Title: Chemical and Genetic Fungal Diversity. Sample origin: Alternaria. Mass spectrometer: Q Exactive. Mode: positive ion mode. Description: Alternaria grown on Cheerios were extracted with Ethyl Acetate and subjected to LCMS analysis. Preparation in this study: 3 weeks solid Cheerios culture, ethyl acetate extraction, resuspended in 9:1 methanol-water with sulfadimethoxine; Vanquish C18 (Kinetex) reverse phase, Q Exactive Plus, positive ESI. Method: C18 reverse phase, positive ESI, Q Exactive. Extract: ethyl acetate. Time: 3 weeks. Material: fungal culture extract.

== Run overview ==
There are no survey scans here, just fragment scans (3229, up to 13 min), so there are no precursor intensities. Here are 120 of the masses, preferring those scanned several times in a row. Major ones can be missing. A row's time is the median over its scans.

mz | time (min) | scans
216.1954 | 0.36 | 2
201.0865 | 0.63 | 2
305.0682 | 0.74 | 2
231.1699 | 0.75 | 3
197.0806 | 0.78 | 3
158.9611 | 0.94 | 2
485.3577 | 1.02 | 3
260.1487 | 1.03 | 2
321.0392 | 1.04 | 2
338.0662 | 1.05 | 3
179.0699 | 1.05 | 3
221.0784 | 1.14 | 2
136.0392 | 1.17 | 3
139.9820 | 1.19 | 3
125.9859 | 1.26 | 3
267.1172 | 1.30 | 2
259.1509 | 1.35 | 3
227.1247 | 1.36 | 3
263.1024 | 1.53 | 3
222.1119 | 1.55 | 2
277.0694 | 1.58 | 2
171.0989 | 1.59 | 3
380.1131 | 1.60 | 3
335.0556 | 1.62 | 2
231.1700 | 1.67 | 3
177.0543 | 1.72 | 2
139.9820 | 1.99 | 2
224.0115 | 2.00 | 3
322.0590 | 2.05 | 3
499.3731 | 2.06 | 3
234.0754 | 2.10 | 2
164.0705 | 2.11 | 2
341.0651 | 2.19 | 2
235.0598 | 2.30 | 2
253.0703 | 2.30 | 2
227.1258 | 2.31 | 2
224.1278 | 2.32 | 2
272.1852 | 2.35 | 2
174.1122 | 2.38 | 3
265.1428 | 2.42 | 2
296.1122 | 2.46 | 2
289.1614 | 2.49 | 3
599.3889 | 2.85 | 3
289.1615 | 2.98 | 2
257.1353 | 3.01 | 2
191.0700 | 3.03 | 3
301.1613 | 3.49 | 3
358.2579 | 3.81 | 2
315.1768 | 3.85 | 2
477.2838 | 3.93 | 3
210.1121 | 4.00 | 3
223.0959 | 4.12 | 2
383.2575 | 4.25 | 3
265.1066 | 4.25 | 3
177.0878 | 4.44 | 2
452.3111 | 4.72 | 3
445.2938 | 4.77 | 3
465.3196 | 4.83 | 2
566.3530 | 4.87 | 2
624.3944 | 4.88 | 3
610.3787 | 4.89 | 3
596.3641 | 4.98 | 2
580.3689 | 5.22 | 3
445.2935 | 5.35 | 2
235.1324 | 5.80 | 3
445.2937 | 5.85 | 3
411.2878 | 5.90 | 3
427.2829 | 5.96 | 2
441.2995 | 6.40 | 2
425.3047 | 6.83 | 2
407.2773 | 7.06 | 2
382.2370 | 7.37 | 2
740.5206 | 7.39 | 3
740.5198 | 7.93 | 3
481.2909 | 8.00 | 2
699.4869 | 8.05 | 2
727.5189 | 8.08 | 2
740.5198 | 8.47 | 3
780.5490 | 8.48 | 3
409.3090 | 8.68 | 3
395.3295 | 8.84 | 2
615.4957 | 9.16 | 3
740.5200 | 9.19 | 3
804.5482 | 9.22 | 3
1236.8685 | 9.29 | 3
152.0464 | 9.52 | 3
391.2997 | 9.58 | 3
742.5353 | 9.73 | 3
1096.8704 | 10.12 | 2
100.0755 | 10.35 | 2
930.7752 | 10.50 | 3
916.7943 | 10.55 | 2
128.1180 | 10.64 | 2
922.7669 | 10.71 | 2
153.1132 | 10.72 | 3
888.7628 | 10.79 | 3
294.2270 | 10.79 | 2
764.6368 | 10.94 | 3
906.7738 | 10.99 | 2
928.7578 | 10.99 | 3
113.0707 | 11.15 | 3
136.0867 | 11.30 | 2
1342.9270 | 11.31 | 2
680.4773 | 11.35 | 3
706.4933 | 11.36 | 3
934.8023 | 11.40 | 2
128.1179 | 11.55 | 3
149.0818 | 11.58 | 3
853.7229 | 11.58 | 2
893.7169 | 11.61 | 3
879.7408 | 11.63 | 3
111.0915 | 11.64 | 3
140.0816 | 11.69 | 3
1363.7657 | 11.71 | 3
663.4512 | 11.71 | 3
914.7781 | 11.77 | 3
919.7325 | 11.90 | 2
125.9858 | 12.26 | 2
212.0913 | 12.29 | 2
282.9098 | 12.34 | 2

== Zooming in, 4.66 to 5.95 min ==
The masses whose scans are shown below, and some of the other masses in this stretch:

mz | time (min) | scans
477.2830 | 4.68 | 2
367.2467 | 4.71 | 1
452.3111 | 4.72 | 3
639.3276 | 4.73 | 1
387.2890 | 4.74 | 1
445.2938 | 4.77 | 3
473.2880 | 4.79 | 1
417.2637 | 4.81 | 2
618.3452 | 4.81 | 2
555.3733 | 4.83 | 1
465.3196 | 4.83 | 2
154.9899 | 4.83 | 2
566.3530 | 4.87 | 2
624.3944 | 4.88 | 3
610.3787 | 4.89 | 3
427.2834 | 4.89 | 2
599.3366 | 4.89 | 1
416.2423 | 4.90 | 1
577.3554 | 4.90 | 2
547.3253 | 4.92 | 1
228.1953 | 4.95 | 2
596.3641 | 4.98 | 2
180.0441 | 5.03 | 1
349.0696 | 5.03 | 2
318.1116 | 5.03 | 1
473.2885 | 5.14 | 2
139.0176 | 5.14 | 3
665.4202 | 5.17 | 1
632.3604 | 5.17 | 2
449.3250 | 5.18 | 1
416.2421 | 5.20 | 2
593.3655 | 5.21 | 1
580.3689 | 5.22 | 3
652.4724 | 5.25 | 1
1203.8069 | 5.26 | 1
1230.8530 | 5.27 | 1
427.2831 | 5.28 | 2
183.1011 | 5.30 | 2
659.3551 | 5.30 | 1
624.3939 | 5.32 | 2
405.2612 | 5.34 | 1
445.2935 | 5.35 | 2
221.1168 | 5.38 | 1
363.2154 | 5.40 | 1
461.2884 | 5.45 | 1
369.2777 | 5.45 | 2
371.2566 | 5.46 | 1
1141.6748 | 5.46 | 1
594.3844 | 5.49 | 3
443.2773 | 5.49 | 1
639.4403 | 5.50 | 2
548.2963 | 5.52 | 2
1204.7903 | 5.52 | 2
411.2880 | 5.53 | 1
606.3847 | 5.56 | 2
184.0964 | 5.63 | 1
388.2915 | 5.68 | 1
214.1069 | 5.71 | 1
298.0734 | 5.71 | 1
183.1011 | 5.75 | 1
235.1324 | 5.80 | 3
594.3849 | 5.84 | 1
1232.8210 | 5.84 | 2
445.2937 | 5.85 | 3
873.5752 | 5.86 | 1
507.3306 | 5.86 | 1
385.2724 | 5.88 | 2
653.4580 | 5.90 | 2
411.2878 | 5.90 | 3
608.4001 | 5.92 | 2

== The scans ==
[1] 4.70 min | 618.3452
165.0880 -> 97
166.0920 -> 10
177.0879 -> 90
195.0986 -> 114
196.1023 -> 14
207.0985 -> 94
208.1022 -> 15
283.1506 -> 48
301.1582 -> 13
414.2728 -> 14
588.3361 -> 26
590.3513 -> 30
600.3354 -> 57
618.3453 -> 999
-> Likely formula C29H49N5O8 ([M+Na]+, ion C29H49N5NaO8+). Another ion of the same compound would help confirm this.
Peak formulas, by exact mass:
618.3453: C29H49N5NaO8+ (precursor)
600.3354: C29H47N5NaO7+
590.3513: C28H49N5NaO7+
588.3361: C28H47N5NaO7+
301.1582: C22H21O+
283.1506: C13H24NaO5+
207.0985: C10H16NaO3+
195.0986: C9H16NaO3+
177.0879: C9H14NaO2+
165.0880: C8H14NaO2+

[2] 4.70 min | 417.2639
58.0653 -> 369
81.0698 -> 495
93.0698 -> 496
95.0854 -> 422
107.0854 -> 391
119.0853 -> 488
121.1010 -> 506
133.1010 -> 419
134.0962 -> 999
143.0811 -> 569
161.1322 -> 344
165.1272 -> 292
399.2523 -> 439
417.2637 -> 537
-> Likely formula C25H36O5 ([M+H]+, ion C25H37O5+).
Peak formulas, by exact mass:
417.2637: C25H37O5+ (precursor)
399.2523: C25H35O4+
165.1272: C11H17O+
161.1322: C12H17+
133.1010: C10H13+
121.1010: C9H13+
119.0853: C9H11+
107.0854: C8H11+
95.0854: C7H11+
93.0698: C7H9+
81.0698: C6H9+

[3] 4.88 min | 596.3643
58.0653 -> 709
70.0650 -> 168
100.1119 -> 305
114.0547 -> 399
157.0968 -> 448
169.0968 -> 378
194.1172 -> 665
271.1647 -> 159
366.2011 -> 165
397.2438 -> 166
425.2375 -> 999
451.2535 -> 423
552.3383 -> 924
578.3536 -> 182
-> Likely Destruxin F, CCC(C)C1NC(=O)C2CCCN2C(=O)C(CC(C)O)OC(=O)CCNC(=O)C(C)N(C)C(=O)C(C(C)C)N(C)C1=O or a close isomer (C29H49N5O8, [M+H]+).
Peak formulas, by exact mass:
578.3536: C29H48N5O7+
552.3383: C27H46N5O7+
451.2535: C22H35N4O6+
425.2375: C20H33N4O6+
397.2438: C19H33N4O5+
366.2011: C18H28N3O5+
271.1647: C13H23N2O4+
194.1172: C11H16NO2+
169.0968: C8H13N2O2+
157.0968: C7H13N2O2+
114.0547: C5H8NO2+
100.1119: C6H14N+
70.0650: C4H8N+
58.0653: C3H8N+

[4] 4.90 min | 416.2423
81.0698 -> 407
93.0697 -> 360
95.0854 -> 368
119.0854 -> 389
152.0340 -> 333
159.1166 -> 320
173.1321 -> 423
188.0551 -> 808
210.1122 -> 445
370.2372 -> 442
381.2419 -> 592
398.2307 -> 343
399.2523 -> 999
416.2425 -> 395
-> Likely formula C24H33NO5 ([M+H]+, ion C24H34NO5+).
Peak formulas, by exact mass:
416.2425: C24H34NO5+ (precursor)
398.2307: C24H32NO4+
370.2372: C23H32NO3+
210.1122: C11H16NO3+
188.0551: C7H10NO5+
173.1321: C13H17+
159.1166: C12H15+
152.0340: C7H6NO3+
119.0854: C9H11+
95.0854: C7H11+
93.0697: C7H9+
81.0698: C6H9+

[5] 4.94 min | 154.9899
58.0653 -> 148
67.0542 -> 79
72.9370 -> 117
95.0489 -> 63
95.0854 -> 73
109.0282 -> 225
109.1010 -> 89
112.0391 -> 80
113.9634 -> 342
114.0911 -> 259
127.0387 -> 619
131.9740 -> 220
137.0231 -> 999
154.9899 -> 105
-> Likely iron adduct ion: FeC4H7N2O+. This scan alone may not settle the call.

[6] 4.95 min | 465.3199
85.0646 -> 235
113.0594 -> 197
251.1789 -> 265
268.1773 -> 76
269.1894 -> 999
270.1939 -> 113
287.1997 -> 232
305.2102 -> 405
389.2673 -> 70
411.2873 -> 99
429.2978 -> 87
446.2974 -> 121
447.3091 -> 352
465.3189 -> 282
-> Likely formula C27H44O6 ([M+H]+, ion C27H45O6+).
Peak formulas, by exact mass:
465.3189: C27H45O6+ (precursor)
447.3091: C27H43O5+
429.2978: C27H41O4+
411.2873: C27H39O3+
389.2673: C24H37O4+
305.2102: C19H29O3+
287.1997: C19H27O2+
251.1789: C19H23+
113.0594: C6H9O2+
85.0646: C5H9O+

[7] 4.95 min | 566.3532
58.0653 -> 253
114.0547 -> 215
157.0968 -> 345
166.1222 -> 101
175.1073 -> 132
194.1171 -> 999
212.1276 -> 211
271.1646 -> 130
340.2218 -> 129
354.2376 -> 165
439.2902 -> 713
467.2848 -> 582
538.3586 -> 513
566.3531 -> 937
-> Tentatively CCC1OC(=O)CCNC(=O)C(C)N(C)C(=O)C(C(C)C)N(C)C(=O)C(C(C)CC)NC(=O)C2CCCN2C1=O or a related isomer (C28H47N5O7, [M+H]+). Likely class: Peptidomimetics.
Peak formulas, by exact mass:
566.3531: C28H48N5O7+ (precursor)
538.3586: C27H48N5O6+
467.2848: C23H39N4O6+
439.2902: C22H39N4O5+
354.2376: C18H32N3O4+
340.2218: C17H30N3O4+
271.1646: C13H23N2O4+
212.1276: C11H18NO3+
194.1171: C11H16NO2+
175.1073: C7H15N2O3+
166.1222: C10H16NO+
157.0968: C7H13N2O2+
114.0547: C5H8NO2+
58.0653: C3H8N+

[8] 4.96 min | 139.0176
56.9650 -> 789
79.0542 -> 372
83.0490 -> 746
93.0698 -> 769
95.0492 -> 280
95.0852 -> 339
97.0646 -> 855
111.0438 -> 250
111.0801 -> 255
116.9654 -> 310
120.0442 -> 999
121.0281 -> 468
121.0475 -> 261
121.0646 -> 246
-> Likely calcium adduct ion: CaC4H7N2O+. This scan alone may not settle the call.

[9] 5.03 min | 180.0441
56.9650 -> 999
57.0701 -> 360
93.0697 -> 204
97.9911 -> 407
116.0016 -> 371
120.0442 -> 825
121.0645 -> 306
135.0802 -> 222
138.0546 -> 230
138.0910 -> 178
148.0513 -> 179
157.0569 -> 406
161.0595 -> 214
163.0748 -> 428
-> Likely calcium adduct ion: CaC6H10N3O+. This scan alone may not settle the call.

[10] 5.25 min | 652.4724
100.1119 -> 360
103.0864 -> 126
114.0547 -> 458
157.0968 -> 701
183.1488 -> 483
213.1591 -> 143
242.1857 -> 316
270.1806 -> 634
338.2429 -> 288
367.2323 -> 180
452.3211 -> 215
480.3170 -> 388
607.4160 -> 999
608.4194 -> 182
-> Losses from the precursor: C2H7N to 607.4160. Fragments with one fitting formula: 157.0968 C7H13N2O2+, 114.0547 C5H8NO2+, 103.0864 C4H11N2O+, 100.1119 C6H14N+. No formula scored well. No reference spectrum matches.

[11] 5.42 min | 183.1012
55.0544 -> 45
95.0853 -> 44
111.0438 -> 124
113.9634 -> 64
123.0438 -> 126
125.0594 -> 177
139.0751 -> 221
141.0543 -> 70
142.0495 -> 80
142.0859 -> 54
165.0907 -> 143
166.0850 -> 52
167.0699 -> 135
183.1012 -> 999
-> Likely formula C10H14O3 ([M+H]+, ion C10H15O3+).
Peak formulas, by exact mass:
183.1012: C10H15O3+ (precursor)
167.0699: C9H11O3+
165.0907: C10H13O2+
141.0543: C7H9O3+
139.0751: C8H11O2+
125.0594: C7H9O2+
123.0438: C7H7O2+
111.0438: C6H7O2+
95.0853: C7H11+
55.0544: C4H7+

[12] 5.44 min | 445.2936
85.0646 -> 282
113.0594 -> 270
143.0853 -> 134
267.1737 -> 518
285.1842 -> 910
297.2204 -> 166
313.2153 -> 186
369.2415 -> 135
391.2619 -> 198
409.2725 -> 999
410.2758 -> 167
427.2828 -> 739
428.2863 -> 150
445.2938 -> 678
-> Composition C27H41O5+; not identified further.
Peak formulas, by exact mass:
445.2938: C27H41O5+ (precursor)
427.2828: C27H39O4+
409.2725: C27H37O3+
391.2619: C27H35O2+
369.2415: C24H33O3+
313.2153: C21H29O2+
297.2204: C21H29O+
285.1842: C19H25O2+
267.1737: C19H23O+
143.0853: C11H11+
113.0594: C6H9O2+
85.0646: C5H9O+

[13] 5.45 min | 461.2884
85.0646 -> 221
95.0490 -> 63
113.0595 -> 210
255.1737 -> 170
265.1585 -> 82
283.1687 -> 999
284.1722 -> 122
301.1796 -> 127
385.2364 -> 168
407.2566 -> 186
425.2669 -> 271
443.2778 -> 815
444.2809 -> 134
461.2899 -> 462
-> Composition C27H41O6+; not identified further.
Peak formulas, by exact mass:
461.2899: C27H41O6+ (precursor)
443.2778: C27H39O5+
425.2669: C27H37O4+
407.2566: C27H35O3+
385.2364: C24H33O4+
301.1796: C19H25O3+
283.1687: C19H23O2+
255.1737: C18H23O+
113.0595: C6H9O2+
95.0490: C6H7O+
85.0646: C5H9O+

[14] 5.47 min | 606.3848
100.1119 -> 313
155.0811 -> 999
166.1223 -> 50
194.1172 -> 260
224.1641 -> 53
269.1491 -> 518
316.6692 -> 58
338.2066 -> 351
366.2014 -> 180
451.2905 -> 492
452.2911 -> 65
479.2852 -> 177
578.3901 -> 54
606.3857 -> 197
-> Likely formula C31H51N5O7 ([M+H]+, ion C31H52N5O7+). Likely class: Peptidomimetics.
Peak formulas, by exact mass:
606.3857: C31H52N5O7+ (precursor)
578.3901: C30H52N5O6+
479.2852: C24H39N4O6+
451.2905: C23H39N4O5+
366.2014: C18H28N3O5+
338.2066: C17H28N3O4+
269.1491: C13H21N2O4+
224.1641: C13H22NO2+
194.1172: C11H16NO2+
166.1223: C10H16NO+
155.0811: C7H11N2O2+
100.1119: C6H14N+

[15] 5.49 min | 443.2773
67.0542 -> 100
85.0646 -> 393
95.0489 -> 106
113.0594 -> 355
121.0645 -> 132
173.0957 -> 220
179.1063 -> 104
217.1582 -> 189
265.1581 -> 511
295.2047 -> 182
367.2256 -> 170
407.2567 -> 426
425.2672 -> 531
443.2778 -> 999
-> Composition C27H39O5+; not identified further.
Peak formulas, by exact mass:
443.2778: C27H39O5+ (precursor)
425.2672: C27H37O4+
407.2567: C27H35O3+
367.2256: C24H31O3+
295.2047: C21H27O+
265.1581: C19H21O+
217.1582: C15H21O+
179.1063: C11H15O2+
173.0957: C12H13O+
121.0645: C8H9O+
113.0594: C6H9O2+
95.0489: C6H7O+
85.0646: C5H9O+
67.0542: C5H7+

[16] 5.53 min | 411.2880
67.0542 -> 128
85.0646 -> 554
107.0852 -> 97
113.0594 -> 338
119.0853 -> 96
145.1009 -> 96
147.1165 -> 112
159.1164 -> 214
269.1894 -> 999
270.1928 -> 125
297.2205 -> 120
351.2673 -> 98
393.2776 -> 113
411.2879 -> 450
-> Composition C27H39O3+; not identified further.
Peak formulas, by exact mass:
411.2879: C27H39O3+ (precursor)
393.2776: C27H37O2+
351.2673: C25H35O+
297.2205: C21H29O+
269.1894: C19H25O+
159.1164: C12H15+
147.1165: C11H15+
145.1009: C11H13+
119.0853: C9H11+
113.0594: C6H9O2+
107.0852: C8H11+
85.0646: C5H9O+
67.0542: C5H7+

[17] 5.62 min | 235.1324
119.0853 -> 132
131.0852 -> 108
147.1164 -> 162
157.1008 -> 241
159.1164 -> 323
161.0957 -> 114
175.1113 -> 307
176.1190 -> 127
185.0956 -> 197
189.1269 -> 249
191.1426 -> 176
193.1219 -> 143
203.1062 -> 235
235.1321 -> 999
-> Composition C14H19O3+; not identified further.
Peak formulas, by exact mass:
235.1321: C14H19O3+ (precursor)
203.1062: C13H15O2+
193.1219: C12H17O2+
191.1426: C13H19O+
189.1269: C13H17O+
185.0956: C13H13O+
176.1190: C12H16O+•
175.1113: C12H15O+
161.0957: C11H13O+
159.1164: C12H15+
157.1008: C12H13+
147.1164: C11H15+
131.0852: C10H11+
119.0853: C9H11+

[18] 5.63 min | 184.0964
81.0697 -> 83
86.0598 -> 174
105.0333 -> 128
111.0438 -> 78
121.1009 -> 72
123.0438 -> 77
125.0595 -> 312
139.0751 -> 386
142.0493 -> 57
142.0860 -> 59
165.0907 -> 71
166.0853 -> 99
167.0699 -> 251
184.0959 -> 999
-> Composition C9H14NO3+; not identified further.
Peak formulas, by exact mass:
184.0959: C9H14NO3+ (precursor)
167.0699: C9H11O3+
166.0853: C9H12NO2+
142.0860: C7H12NO2+
142.0493: C6H8NO3+
139.0751: C8H11O2+
125.0595: C7H9O2+
123.0438: C7H7O2+
111.0438: C6H7O2+
105.0333: C7H5O+
86.0598: C4H8NO+
81.0697: C6H9+

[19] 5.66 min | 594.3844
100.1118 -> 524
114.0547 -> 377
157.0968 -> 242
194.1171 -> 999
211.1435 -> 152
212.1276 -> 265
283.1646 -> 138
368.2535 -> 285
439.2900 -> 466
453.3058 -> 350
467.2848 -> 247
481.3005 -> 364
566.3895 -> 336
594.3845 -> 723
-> Composition C30H52N5O7+; not identified further.
Peak formulas, by exact mass:
594.3845: C30H52N5O7+ (precursor)
566.3895: C29H52N5O6+
481.3005: C24H41N4O6+
467.2848: C23H39N4O6+
453.3058: C23H41N4O5+
439.2900: C22H39N4O5+
368.2535: C19H34N3O4+
283.1646: C14H23N2O4+
212.1276: C11H18NO3+
211.1435: C11H19N2O2+
194.1171: C11H16NO2+
157.0968: C7H13N2O2+
114.0547: C5H8NO2+
100.1118: C6H14N+

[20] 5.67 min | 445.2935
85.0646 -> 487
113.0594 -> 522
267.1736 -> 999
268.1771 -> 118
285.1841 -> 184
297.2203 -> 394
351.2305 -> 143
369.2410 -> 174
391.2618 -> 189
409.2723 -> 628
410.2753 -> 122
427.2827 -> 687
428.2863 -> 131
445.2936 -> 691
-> Composition C27H41O5+; not identified further.
Peak formulas, by exact mass:
445.2936: C27H41O5+ (precursor)
427.2827: C27H39O4+
409.2723: C27H37O3+
391.2618: C27H35O2+
369.2410: C24H33O3+
351.2305: C24H31O2+
297.2203: C21H29O+
285.1841: C19H25O2+
267.1736: C19H23O+
113.0594: C6H9O2+
85.0646: C5H9O+

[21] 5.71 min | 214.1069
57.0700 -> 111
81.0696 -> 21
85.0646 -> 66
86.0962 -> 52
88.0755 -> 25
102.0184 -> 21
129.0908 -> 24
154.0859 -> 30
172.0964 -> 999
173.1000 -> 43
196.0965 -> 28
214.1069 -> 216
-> Composition C10H16NO4+; not identified further.
Peak formulas, by exact mass:
214.1069: C10H16NO4+ (precursor)
172.0964: C8H14NO3+
86.0962: C5H12N+
85.0646: C5H9O+
57.0700: C4H9+

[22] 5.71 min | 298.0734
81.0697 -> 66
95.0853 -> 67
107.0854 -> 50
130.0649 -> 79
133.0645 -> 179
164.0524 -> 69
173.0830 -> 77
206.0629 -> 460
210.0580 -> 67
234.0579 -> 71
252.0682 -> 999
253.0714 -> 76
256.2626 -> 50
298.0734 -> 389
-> Likely formula C13H15NO5S ([M+H]+, ion C13H16NO5S+).
Peak formulas, by exact mass:
298.0734: C13H16NO5S+ (precursor)
252.0682: C12H14NO3S+
234.0579: C12H12NO2S+
210.0580: C10H12NO2S+
206.0629: C11H12NOS+
164.0524: C9H10NS+
133.0645: C9H9O+
130.0649: C9H8N+
107.0854: C8H11+
95.0853: C7H11+
81.0697: C6H9+

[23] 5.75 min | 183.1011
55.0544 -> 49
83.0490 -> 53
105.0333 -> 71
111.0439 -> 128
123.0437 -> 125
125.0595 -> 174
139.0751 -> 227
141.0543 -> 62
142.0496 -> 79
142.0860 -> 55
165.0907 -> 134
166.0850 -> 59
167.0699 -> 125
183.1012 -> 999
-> Composition C10H15O3+; not identified further.
Peak formulas, by exact mass:
183.1012: C10H15O3+ (precursor)
167.0699: C9H11O3+
165.0907: C10H13O2+
141.0543: C7H9O3+
139.0751: C8H11O2+
125.0595: C7H9O2+
123.0437: C7H7O2+
111.0439: C6H7O2+
105.0333: C7H5O+
83.0490: C5H7O+
55.0544: C4H7+

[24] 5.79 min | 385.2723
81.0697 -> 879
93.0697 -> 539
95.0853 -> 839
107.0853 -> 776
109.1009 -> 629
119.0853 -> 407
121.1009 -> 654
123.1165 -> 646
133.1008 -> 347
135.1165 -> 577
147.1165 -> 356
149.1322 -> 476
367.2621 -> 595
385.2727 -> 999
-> Putatively terpestacin (C25H38O4, [M+H-H2O]+): CC1=CCC2(C)C(=O)C(O)=C(C(C)CO)C2CC=C(C)C(O)CCC(C)=CCC1.
Peak formulas, by exact mass:
385.2727: C25H37O3+ (precursor)
367.2621: C25H35O2+
149.1322: C11H17+
147.1165: C11H15+
135.1165: C10H15+
133.1008: C10H13+
123.1165: C9H15+
121.1009: C9H13+
119.0853: C9H11+
109.1009: C8H13+
107.0853: C8H11+
95.0853: C7H11+
93.0697: C7H9+
81.0697: C6H9+

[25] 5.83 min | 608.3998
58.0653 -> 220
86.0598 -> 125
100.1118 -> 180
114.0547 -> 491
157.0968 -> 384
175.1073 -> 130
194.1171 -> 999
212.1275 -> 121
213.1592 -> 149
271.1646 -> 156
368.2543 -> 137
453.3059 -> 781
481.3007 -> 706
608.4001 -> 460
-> Composition C31H54N5O7+; not identified further. Likely class: Peptidomimetics.
Peak formulas, by exact mass:
608.4001: C31H54N5O7+ (precursor)
481.3007: C24H41N4O6+
453.3059: C23H41N4O5+
368.2543: C19H34N3O4+
271.1646: C13H23N2O4+
213.1592: C11H21N2O2+
212.1275: C11H18NO3+
194.1171: C11H16NO2+
175.1073: C7H15N2O3+
157.0968: C7H13N2O2+
114.0547: C5H8NO2+
100.1118: C6H14N+
86.0598: C4H8NO+
58.0653: C3H8N+

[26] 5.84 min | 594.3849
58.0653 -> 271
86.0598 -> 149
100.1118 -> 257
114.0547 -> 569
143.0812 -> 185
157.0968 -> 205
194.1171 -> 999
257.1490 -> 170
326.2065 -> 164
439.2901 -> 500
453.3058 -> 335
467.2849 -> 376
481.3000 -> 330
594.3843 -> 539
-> Likely formula C30H51N5O7 ([M+H]+, ion C30H52N5O7+). Likely class: Peptidomimetics.
Possible structures for C30H51N5O7 [M+H]+ (probability):
Destruxin B, CCC(C)C1N=C(O)C2CCCN2C(=O)C(CC(C)C)OC(=O)CCN=C(O)C(C)N(C)C(=O)C(C(C)C)N(C)C1=O: 0.10
Bursaphelocide-B, CCC(C)C1N=C(O)C2CCCN2C(=O)C(C(C)CC)OC(=O)CCN=C(O)C(C)N(C)C(=O)C(C(C)C)N(C)C1=O: 0.05
something else: 0.85
Peak formulas, by exact mass:
594.3843: C30H52N5O7+ (precursor)
481.3000: C24H41N4O6+
467.2849: C23H39N4O6+
453.3058: C23H41N4O5+
439.2901: C22H39N4O5+
326.2065: C16H28N3O4+
257.1490: C12H21N2O4+
194.1171: C11H16NO2+
157.0968: C7H13N2O2+
143.0812: C6H11N2O2+
114.0547: C5H8NO2+
100.1118: C6H14N+
86.0598: C4H8NO+
58.0653: C3H8N+

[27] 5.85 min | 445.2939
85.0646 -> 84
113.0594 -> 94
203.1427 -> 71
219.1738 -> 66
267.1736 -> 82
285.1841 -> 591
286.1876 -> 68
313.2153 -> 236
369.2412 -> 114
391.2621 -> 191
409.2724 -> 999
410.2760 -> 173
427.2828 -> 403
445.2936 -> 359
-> Composition C27H41O5+; not identified further.
Peak formulas, by exact mass:
445.2936: C27H41O5+ (precursor)
427.2828: C27H39O4+
409.2724: C27H37O3+
391.2621: C27H35O2+
369.2412: C24H33O3+
313.2153: C21H29O2+
285.1841: C19H25O2+
267.1736: C19H23O+
219.1738: C15H23O+
203.1427: C14H19O+
113.0594: C6H9O2+
85.0646: C5H9O+

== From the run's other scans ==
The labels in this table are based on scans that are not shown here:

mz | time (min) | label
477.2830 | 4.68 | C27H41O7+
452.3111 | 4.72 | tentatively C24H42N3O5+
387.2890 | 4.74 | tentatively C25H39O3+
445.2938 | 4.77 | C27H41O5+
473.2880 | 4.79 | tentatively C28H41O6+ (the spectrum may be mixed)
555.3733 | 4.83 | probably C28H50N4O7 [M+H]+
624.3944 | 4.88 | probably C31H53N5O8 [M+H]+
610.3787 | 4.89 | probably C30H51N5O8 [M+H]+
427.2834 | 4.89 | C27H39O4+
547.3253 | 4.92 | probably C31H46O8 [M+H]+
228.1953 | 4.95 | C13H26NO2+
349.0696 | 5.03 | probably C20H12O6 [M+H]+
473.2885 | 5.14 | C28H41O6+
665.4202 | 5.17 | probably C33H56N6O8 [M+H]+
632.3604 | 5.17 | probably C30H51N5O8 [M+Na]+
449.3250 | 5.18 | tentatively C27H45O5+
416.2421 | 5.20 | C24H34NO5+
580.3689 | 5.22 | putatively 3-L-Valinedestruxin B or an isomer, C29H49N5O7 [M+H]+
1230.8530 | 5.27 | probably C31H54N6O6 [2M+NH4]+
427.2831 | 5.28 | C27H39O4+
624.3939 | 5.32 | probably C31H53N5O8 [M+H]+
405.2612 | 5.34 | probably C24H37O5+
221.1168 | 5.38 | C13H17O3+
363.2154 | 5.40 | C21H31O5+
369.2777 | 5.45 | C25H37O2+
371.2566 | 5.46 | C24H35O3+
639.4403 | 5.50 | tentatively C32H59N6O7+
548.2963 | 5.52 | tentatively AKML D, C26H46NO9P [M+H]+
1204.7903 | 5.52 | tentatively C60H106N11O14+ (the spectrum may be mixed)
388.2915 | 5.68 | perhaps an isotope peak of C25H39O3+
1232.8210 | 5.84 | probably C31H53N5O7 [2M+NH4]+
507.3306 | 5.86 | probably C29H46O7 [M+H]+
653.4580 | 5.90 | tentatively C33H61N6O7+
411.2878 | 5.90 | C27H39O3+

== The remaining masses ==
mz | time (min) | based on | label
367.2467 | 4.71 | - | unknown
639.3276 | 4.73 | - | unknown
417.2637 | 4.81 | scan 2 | probably C25H36O5 [M+H]+
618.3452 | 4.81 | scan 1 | probably C29H49N5O8 [M+Na]+
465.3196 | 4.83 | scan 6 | probably C27H44O6 [M+H]+
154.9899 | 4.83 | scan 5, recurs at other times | probably an iron adduct ion (perhaps background, or a peak's tail)
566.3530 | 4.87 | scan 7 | tentatively CCC1OC(=O)CCNC(=O)C(C)N(C)C(=O)C(C(C)C)N(C)C(=O)C(C(C)CC)NC(=O)C2CCCN2C1=O or an isomer, C28H47N5O7 [M+H]+
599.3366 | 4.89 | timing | probably [M+2Na-H]+ of the molecule that gives 555.3733 (C28H50N4O7)
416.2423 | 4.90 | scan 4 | probably C24H33NO5 [M+H]+
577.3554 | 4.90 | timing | probably [M+Na]+ of the molecule that gives 555.3733 (C28H50N4O7)
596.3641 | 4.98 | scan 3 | likely Destruxin F or an isomer, C29H49N5O8 [M+H]+
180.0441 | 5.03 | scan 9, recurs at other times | probably a calcium adduct ion (perhaps background, or a peak's tail)
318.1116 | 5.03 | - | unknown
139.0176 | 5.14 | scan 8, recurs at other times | probably a calcium adduct ion (perhaps background, or a peak's tail)
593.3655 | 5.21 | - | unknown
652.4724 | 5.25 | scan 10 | unknown
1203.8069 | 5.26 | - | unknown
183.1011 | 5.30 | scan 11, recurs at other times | probably C10H14O3 [M+H]+ (perhaps background, or a peak's tail)
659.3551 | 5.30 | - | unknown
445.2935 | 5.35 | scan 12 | C27H41O5+
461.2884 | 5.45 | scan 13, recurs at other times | C27H41O6+ (perhaps background, or a peak's tail)
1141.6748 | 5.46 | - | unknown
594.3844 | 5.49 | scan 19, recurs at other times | C30H52N5O7+ (perhaps background, or a peak's tail)
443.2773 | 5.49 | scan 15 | C27H39O5+
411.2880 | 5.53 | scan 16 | C27H39O3+
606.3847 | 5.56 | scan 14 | probably C31H51N5O7 [M+H]+
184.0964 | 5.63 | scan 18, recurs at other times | C9H14NO3+ (perhaps background, or a peak's tail)
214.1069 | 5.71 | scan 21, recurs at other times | C10H16NO4+ (perhaps background, or a peak's tail)
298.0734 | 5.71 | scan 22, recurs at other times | probably C13H15NO5S [M+H]+ (perhaps background, or a peak's tail)
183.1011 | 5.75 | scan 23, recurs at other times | C10H15O3+ (perhaps background, or a peak's tail)
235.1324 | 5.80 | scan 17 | C14H19O3+
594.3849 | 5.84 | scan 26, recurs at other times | probably C30H51N5O7 [M+H]+ (perhaps background, or a peak's tail)
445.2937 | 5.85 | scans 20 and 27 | C27H41O5+
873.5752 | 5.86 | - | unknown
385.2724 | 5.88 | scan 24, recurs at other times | putatively terpestacin, C25H38O4 [M+H-H2O]+ (perhaps background, or a peak's tail)
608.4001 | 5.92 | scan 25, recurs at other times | C31H54N5O7+ (perhaps background, or a peak's tail)

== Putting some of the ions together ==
- At 4.83 min, 3 masses probably come from one molecule, C28H50N4O7: 555.3733 [M+H]+, 577.3554 [M+Na]+ and 599.3366 [M+2Na-H]+.